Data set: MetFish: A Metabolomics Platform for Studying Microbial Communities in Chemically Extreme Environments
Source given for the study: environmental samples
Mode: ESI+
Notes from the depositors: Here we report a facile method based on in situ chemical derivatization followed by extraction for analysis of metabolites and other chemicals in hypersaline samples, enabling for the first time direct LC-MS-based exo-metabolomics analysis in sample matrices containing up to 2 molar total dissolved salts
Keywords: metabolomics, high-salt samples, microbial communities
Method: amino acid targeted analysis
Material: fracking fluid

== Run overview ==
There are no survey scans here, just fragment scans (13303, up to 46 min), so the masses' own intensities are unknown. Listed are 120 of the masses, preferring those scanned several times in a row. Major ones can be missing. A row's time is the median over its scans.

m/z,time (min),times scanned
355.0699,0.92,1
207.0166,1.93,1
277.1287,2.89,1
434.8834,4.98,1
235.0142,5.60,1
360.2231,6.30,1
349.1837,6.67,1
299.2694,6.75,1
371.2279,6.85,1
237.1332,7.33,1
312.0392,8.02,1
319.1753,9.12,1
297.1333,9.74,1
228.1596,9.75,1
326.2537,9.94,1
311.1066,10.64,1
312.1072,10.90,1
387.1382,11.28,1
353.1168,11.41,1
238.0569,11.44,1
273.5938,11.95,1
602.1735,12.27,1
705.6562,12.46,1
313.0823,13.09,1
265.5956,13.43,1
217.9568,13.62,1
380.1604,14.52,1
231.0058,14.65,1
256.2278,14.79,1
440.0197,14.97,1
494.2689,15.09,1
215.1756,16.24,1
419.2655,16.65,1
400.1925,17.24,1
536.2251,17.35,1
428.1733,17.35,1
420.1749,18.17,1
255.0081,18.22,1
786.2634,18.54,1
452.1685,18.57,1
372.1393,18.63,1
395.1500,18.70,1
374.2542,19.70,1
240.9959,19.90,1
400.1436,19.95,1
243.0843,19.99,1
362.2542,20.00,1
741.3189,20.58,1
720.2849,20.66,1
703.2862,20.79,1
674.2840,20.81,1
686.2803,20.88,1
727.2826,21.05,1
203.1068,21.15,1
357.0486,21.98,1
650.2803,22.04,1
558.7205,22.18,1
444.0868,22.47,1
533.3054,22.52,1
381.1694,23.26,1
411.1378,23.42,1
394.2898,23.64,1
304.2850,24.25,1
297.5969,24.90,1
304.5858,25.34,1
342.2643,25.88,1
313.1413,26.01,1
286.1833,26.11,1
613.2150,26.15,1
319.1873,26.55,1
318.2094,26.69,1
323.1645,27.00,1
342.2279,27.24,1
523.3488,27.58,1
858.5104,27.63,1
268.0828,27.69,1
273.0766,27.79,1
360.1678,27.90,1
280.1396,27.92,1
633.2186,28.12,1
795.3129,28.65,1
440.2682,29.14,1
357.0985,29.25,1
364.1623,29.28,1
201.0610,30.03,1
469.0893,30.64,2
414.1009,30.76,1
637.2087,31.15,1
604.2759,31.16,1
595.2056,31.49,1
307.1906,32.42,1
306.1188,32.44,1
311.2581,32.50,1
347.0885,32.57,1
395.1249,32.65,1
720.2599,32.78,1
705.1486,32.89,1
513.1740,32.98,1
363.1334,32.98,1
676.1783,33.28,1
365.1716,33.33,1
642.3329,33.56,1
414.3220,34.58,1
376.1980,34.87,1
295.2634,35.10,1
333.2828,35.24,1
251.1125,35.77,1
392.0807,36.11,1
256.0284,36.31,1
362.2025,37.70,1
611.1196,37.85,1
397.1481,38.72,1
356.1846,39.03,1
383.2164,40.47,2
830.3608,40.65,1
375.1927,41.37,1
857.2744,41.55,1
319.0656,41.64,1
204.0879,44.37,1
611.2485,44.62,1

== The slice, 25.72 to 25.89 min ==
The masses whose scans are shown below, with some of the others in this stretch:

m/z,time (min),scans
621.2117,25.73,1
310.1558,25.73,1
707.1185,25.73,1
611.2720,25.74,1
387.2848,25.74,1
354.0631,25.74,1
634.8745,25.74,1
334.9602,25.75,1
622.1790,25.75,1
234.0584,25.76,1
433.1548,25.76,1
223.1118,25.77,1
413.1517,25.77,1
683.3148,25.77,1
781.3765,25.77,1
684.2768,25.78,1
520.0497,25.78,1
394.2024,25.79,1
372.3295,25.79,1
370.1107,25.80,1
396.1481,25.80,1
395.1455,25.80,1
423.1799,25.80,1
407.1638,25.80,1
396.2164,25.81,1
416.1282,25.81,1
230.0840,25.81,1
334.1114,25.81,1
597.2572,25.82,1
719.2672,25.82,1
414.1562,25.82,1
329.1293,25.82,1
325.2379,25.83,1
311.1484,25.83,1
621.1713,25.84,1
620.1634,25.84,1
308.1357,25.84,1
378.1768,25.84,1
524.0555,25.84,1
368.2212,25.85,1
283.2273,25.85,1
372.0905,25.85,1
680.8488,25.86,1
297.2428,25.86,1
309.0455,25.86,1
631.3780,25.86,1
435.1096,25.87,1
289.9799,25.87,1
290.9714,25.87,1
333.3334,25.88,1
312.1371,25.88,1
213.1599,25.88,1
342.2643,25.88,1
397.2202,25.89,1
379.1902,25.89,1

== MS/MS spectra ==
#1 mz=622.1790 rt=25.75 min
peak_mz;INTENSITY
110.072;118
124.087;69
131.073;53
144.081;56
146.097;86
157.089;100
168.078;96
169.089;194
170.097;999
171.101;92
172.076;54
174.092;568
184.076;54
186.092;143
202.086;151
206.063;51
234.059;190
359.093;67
Tentatively CN(C)c1cccc2c(S(=O)(=O)NC(Cc3cn(S(=O)(=O)c4cccc5c(N(C)C)cccc45)cn3)C(=O)O)cccc12 or a related isomer (C30H31N5O6S2, [M+H]+).
Ranked candidates for C30H31N5O6S2 [M+H]+: CN(C)c1cccc2c(S(=O)(=O)NC(Cc3cn(S(=O)(=O)c4cccc5c(N(C)C)cccc45)cn3)C(=O)O)cccc12, p=35%; CN(C)c1cccc2c(S(=O)(=O)N(C(Cc3cnc[nH]3)C(=O)O)S(=O)(=O)c3cccc4c(N(C)C)cccc34)cccc12, p=6%; none of these, p=59%
Annotated peaks: 110.072 C5H8N3+; 124.087 C6H10N3+; 144.081 C10H10N+; 146.097 C10H12N+; 168.078 C7H10N3O2+; 169.089 C12H11N+•; 172.076 C11H10NO+; 186.092 C12H12NO+; 202.086 C12H12NO2+

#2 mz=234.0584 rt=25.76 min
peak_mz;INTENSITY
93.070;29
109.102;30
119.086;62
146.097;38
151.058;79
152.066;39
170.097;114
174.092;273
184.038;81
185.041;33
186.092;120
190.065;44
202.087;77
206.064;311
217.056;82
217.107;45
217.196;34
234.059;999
Ion formula probably C12H12NO2S+.
Annotated peaks: 93.070 C7H9+; 119.086 C9H11+; 146.097 C10H12N+ loss of C2O2S; 151.058 C9H11S+ loss of C3HNO2; 152.066 C9H12S+•; 186.092 C12H12NO+ loss of OS; 202.087 C12H12NO2+ loss of S; 206.064 C11H12NOS+ loss of CO; 217.056 C12H11NOS+•; 234.059 C12H12NO2S+ (precursor)

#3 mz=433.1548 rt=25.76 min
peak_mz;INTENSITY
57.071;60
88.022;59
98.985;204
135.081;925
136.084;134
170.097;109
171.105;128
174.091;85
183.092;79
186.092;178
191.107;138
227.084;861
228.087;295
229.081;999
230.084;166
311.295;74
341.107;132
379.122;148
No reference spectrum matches. Candidate ion formulas, none certain: C20H25N4O5S+ 0.49. By mass alone: 57.071 C4H9+.

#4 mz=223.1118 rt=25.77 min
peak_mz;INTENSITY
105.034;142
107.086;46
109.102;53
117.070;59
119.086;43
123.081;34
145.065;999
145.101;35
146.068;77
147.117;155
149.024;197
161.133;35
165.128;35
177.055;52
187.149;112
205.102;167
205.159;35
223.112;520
Ion formula C16H15O+; adduct and structure open.
Annotated peaks: 105.034 C7H5O+; 107.086 C8H11+; 117.070 C9H9+; 119.086 C9H11+; 145.065 C10H9O+ loss of C6H6; 205.102 C16H13+ loss of H2O; 223.112 C16H15O+ (precursor)

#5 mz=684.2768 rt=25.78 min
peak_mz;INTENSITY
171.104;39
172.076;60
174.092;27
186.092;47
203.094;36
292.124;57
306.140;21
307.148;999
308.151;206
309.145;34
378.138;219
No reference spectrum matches. Candidate ion formulas, none certain: C30H48NNaO13P+ 0.19.

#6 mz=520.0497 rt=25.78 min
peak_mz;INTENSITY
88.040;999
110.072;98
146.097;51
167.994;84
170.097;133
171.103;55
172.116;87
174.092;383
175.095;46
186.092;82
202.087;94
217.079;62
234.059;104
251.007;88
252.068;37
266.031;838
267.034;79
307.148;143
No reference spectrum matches. Formula: undetermined. By mass alone: 146.097 C10H12N+, 110.072 C5H8N3+, 88.040 C3H6NO2+.

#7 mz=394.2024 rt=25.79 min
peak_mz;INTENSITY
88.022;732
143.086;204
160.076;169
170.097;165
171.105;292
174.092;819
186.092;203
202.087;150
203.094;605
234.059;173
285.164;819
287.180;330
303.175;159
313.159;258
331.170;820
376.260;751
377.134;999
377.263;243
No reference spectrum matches. Formula: undetermined. By mass alone: 143.086 C11H11+.

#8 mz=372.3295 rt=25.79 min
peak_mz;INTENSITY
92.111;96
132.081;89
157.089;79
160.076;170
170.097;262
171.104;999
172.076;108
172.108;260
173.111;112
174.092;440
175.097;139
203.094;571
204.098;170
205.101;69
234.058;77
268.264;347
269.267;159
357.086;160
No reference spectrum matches. Formula: undetermined. By mass alone: 132.081 C9H10N+.

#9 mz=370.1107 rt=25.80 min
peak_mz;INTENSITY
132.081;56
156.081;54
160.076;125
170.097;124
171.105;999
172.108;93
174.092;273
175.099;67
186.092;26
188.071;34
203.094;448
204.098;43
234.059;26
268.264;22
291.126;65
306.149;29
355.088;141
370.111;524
Tentatively (4-acetylphenyl) 5-(dimethylamino)naphthalene-1-sulfonate, CC(=O)c1ccc(OS(=O)(=O)c2cccc3c(N(C)C)cccc23)cc1 or a related isomer (C20H19NO4S, [M+H]+). Class: Naphthalenes.
Ranked candidates for C20H19NO4S [M+H]+: (4-acetylphenyl) 5-(dimethylamino)naphthalene-1-sulfonate, CC(=O)c1ccc(OS(=O)(=O)c2cccc3c(N(C)C)cccc23)cc1, p=39%; CC(=O)c1cccc(OS(=O)(=O)c2cccc3c(N(C)C)cccc23)c1 (in silico), p=3%; none of these, p=58%
Annotated peaks: 132.081 C9H10N+; 156.081 C11H10N+; 160.076 C10H10NO+; 203.094 C12H13NO2+•; 355.088 C19H17NO4S+•; 370.111 C20H20NO4S+ (precursor)

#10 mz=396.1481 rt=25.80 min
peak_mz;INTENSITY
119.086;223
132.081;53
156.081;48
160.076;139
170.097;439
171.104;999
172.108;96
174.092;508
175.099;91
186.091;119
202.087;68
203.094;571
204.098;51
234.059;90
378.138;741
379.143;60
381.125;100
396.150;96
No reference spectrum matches. Formula: undetermined. Mass differences fit H2O to 378.138. By mass alone: 132.081 C9H10N+, 119.086 C9H11+.

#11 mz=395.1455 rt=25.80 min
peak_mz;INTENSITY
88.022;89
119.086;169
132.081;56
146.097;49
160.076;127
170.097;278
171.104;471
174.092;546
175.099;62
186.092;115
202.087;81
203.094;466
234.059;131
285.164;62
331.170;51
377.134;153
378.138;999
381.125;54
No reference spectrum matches. Formula: undetermined. By mass alone: 132.081 C9H10N+, 119.086 C9H11+.

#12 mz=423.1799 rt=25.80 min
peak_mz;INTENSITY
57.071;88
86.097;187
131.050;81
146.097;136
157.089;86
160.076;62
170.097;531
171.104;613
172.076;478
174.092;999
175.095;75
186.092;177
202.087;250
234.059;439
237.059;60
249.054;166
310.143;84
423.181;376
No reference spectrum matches. Formula: undetermined. By mass alone: 146.097 C10H12N+, 86.097 C5H12N+, 57.071 C4H9+.

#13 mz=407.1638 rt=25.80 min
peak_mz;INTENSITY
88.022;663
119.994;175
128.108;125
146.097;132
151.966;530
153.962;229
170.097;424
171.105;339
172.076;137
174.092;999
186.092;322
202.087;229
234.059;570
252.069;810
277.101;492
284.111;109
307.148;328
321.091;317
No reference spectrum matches. Candidate ion formulas, none certain: C20H27N2O5S+ 0.44. By mass alone: 146.097 C10H12N+, 128.108 C7H14NO+.

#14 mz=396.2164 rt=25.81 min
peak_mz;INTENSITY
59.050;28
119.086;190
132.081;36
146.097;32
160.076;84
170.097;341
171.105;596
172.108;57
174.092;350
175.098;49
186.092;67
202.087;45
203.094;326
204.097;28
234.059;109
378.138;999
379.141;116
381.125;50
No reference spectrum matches. Formula: undetermined. By mass alone: 119.086 C9H11+.

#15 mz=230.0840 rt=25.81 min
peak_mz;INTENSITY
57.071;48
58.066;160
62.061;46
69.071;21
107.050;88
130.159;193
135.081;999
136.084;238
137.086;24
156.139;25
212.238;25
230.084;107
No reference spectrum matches. Candidate ion formulas, none certain: C10H16NO3S+ 0.26. By mass alone: 107.050 C7H7O+, 58.066 C3H8N+.

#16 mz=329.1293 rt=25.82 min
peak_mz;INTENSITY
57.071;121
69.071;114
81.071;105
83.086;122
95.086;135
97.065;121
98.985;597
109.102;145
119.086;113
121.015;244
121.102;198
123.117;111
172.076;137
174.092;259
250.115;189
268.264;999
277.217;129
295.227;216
Likely formula C16H22N2O2S ([M+Na]+, ion C16H22N2NaO2S+). Class: Naphthalenes. Another ion of the same compound would help confirm this.
Annotated peaks: 57.071 C4H9+; 69.071 C5H9+; 81.071 C6H9+; 83.086 C6H11+; 95.086 C7H11+; 97.065 C6H9O+; 109.102 C8H13+; 119.086 C9H11+; 121.102 C9H13+; 123.117 C9H15+; 172.076 C11H10NO+; 250.115 C13H18N2OS+•

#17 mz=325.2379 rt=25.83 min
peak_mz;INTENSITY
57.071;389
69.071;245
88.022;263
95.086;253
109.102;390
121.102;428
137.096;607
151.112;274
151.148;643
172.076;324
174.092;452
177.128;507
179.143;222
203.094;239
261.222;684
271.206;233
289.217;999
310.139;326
Ion formula C19H33O4+; adduct and structure open.
Annotated peaks: 57.071 C4H9+; 69.071 C5H9+; 95.086 C7H11+; 109.102 C8H13+; 121.102 C9H13+; 137.096 C9H13O+; 151.112 C10H15O+; 151.148 C11H19+; 177.128 C12H17O+; 179.143 C12H19O+; 261.222 C18H29O+ loss of CH2O2 + H2O; 289.217 C19H29O2+ loss of 2 H2O

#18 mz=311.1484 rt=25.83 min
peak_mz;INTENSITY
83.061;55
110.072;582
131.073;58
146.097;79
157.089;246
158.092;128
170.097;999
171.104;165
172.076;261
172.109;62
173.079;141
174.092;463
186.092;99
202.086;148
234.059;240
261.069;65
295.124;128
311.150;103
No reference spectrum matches. Formula: undetermined. By mass alone: 146.097 C10H12N+, 110.072 C5H8N3+, 83.061 C4H7N2+. Often a marker: 110.072 (histidine immonium); isomers are possible.

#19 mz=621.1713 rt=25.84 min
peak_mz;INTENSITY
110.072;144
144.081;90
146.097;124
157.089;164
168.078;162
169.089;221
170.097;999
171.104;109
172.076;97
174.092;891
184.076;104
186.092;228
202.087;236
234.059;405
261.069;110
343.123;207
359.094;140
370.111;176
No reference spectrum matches. Formula: undetermined. By mass alone: 146.097 C10H12N+, 144.081 C10H10N+, 110.072 C5H8N3+.

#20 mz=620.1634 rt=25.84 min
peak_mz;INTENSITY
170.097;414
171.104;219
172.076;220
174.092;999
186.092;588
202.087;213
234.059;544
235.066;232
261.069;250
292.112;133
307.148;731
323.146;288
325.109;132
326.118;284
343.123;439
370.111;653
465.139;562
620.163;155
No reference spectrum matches. Formula: undetermined.

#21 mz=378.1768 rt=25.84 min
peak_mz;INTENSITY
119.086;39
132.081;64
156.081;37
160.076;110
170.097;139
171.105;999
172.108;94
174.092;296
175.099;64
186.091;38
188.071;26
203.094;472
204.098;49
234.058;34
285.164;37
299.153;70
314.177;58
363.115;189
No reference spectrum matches. Formula: undetermined. By mass alone: 132.081 C9H10N+.

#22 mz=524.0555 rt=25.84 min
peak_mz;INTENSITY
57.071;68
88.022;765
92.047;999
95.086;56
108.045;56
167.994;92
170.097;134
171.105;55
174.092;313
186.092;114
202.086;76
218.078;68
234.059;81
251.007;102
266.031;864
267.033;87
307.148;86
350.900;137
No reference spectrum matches. Candidate ion formulas, none certain: C14H22NO18S+ 0.10. By mass alone: 108.045 C6H6NO+, 95.086 C7H11+, 57.071 C4H9+.

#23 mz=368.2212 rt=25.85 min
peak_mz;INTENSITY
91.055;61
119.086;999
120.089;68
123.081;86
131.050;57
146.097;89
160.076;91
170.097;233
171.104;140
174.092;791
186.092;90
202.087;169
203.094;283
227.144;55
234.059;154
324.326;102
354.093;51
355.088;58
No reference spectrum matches. Candidate ion formulas, none certain: C23H30NO3+ 0.23. By mass alone: 146.097 C10H12N+, 123.081 C8H11O+, 119.086 C9H11+, 91.055 C7H7+.

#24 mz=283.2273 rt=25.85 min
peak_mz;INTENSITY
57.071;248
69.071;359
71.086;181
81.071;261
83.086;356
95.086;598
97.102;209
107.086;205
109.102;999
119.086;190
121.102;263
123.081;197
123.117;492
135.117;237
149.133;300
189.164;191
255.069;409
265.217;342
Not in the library, but it fragments like FA 16:1 offset by +27.9949 = +CO. Formula C17H30O3, [M+H]+. The scaffold is a hypothesis.
Annotated peaks: 57.071 C4H9+; 69.071 C5H9+; 71.086 C5H11+; 81.071 C6H9+; 83.086 C6H11+; 95.086 C7H11+; 97.102 C7H13+; 107.086 C8H11+; 109.102 C8H13+; 121.102 C9H13+; 123.081 C8H11O+; 123.117 C9H15+; 135.117 C10H15+; 149.133 C11H17+; 265.217 C17H29O2+ loss of H2O

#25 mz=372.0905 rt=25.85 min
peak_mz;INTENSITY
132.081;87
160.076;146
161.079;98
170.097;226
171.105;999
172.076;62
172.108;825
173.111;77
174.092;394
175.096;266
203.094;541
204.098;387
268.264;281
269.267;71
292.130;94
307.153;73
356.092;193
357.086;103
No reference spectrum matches. Formula: undetermined. By mass alone: 132.081 C9H10N+.

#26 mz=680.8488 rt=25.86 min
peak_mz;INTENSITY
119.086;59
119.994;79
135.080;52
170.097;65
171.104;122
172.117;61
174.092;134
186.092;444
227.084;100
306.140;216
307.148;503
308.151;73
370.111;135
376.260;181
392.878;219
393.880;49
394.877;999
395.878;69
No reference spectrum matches. Formula: undetermined. By mass alone: 119.086 C9H11+.

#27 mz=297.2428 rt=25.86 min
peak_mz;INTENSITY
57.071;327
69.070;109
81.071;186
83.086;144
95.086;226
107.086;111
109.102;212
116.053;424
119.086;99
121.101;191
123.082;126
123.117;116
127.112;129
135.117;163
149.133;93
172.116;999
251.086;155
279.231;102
Likely formula C18H32O3 ([M+H]+, ion C18H33O3+).
Annotated peaks: 57.071 C4H9+; 69.070 C5H9+; 81.071 C6H9+; 83.086 C6H11+; 95.086 C7H11+; 107.086 C8H11+; 109.102 C8H13+; 119.086 C9H11+; 121.101 C9H13+; 123.082 C8H11O+; 123.117 C9H15+; 127.112 C8H15O+; 135.117 C10H15+; 149.133 C11H17+

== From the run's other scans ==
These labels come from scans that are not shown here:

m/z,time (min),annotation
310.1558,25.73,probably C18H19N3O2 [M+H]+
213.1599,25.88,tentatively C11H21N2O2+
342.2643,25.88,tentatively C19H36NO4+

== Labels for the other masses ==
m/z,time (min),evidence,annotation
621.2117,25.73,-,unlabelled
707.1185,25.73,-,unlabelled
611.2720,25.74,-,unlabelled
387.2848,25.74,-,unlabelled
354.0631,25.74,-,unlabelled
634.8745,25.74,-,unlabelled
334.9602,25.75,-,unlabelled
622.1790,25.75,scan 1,"tentatively CN(C)c1cccc2c(S(=O)(=O)NC(Cc3cn(S(=O)(=O)c4cccc5c(N(C)C)cccc45)cn3)C(=O)O)cccc12 or an isomer, C30H31N5O6S2 [M+H]+"
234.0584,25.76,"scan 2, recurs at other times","tentatively C12H12NO2S+ (perhaps background, or a peak's tail)"
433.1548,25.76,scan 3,unlabelled
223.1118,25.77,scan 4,C16H15O+
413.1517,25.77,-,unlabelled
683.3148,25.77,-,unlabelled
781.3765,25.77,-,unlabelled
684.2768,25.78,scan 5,unlabelled
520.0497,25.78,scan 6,unlabelled
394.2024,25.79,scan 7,unlabelled
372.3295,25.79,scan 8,unlabelled
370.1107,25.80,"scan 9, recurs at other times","tentatively (4-acetylphenyl) 5-(dimethylamino)naphthalene-1-sulfonate or an isomer, C20H19NO4S [M+H]+ (perhaps background, or a peak's tail)"
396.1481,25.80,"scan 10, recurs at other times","unlabelled (perhaps background, or a peak's tail)"
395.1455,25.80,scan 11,unlabelled
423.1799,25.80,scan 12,unlabelled
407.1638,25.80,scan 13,unlabelled
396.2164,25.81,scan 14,unlabelled
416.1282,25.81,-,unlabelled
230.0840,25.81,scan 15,unlabelled
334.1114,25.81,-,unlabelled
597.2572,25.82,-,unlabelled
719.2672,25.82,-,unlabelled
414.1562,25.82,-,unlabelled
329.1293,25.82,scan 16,probably C16H22N2O2S [M+Na]+
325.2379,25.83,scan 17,C19H33O4+
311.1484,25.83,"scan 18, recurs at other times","unlabelled (perhaps background, or a peak's tail)"
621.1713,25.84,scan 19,unlabelled
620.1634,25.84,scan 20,unlabelled
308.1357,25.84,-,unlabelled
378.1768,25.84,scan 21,unlabelled
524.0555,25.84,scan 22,unlabelled
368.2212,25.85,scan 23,unlabelled
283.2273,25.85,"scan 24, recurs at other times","probably C17H30O3 [M+H]+ (perhaps background, or a peak's tail)"
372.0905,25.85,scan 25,unlabelled
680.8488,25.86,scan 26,unlabelled
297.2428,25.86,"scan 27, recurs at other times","probably C18H32O3 [M+H]+ (perhaps background, or a peak's tail)"
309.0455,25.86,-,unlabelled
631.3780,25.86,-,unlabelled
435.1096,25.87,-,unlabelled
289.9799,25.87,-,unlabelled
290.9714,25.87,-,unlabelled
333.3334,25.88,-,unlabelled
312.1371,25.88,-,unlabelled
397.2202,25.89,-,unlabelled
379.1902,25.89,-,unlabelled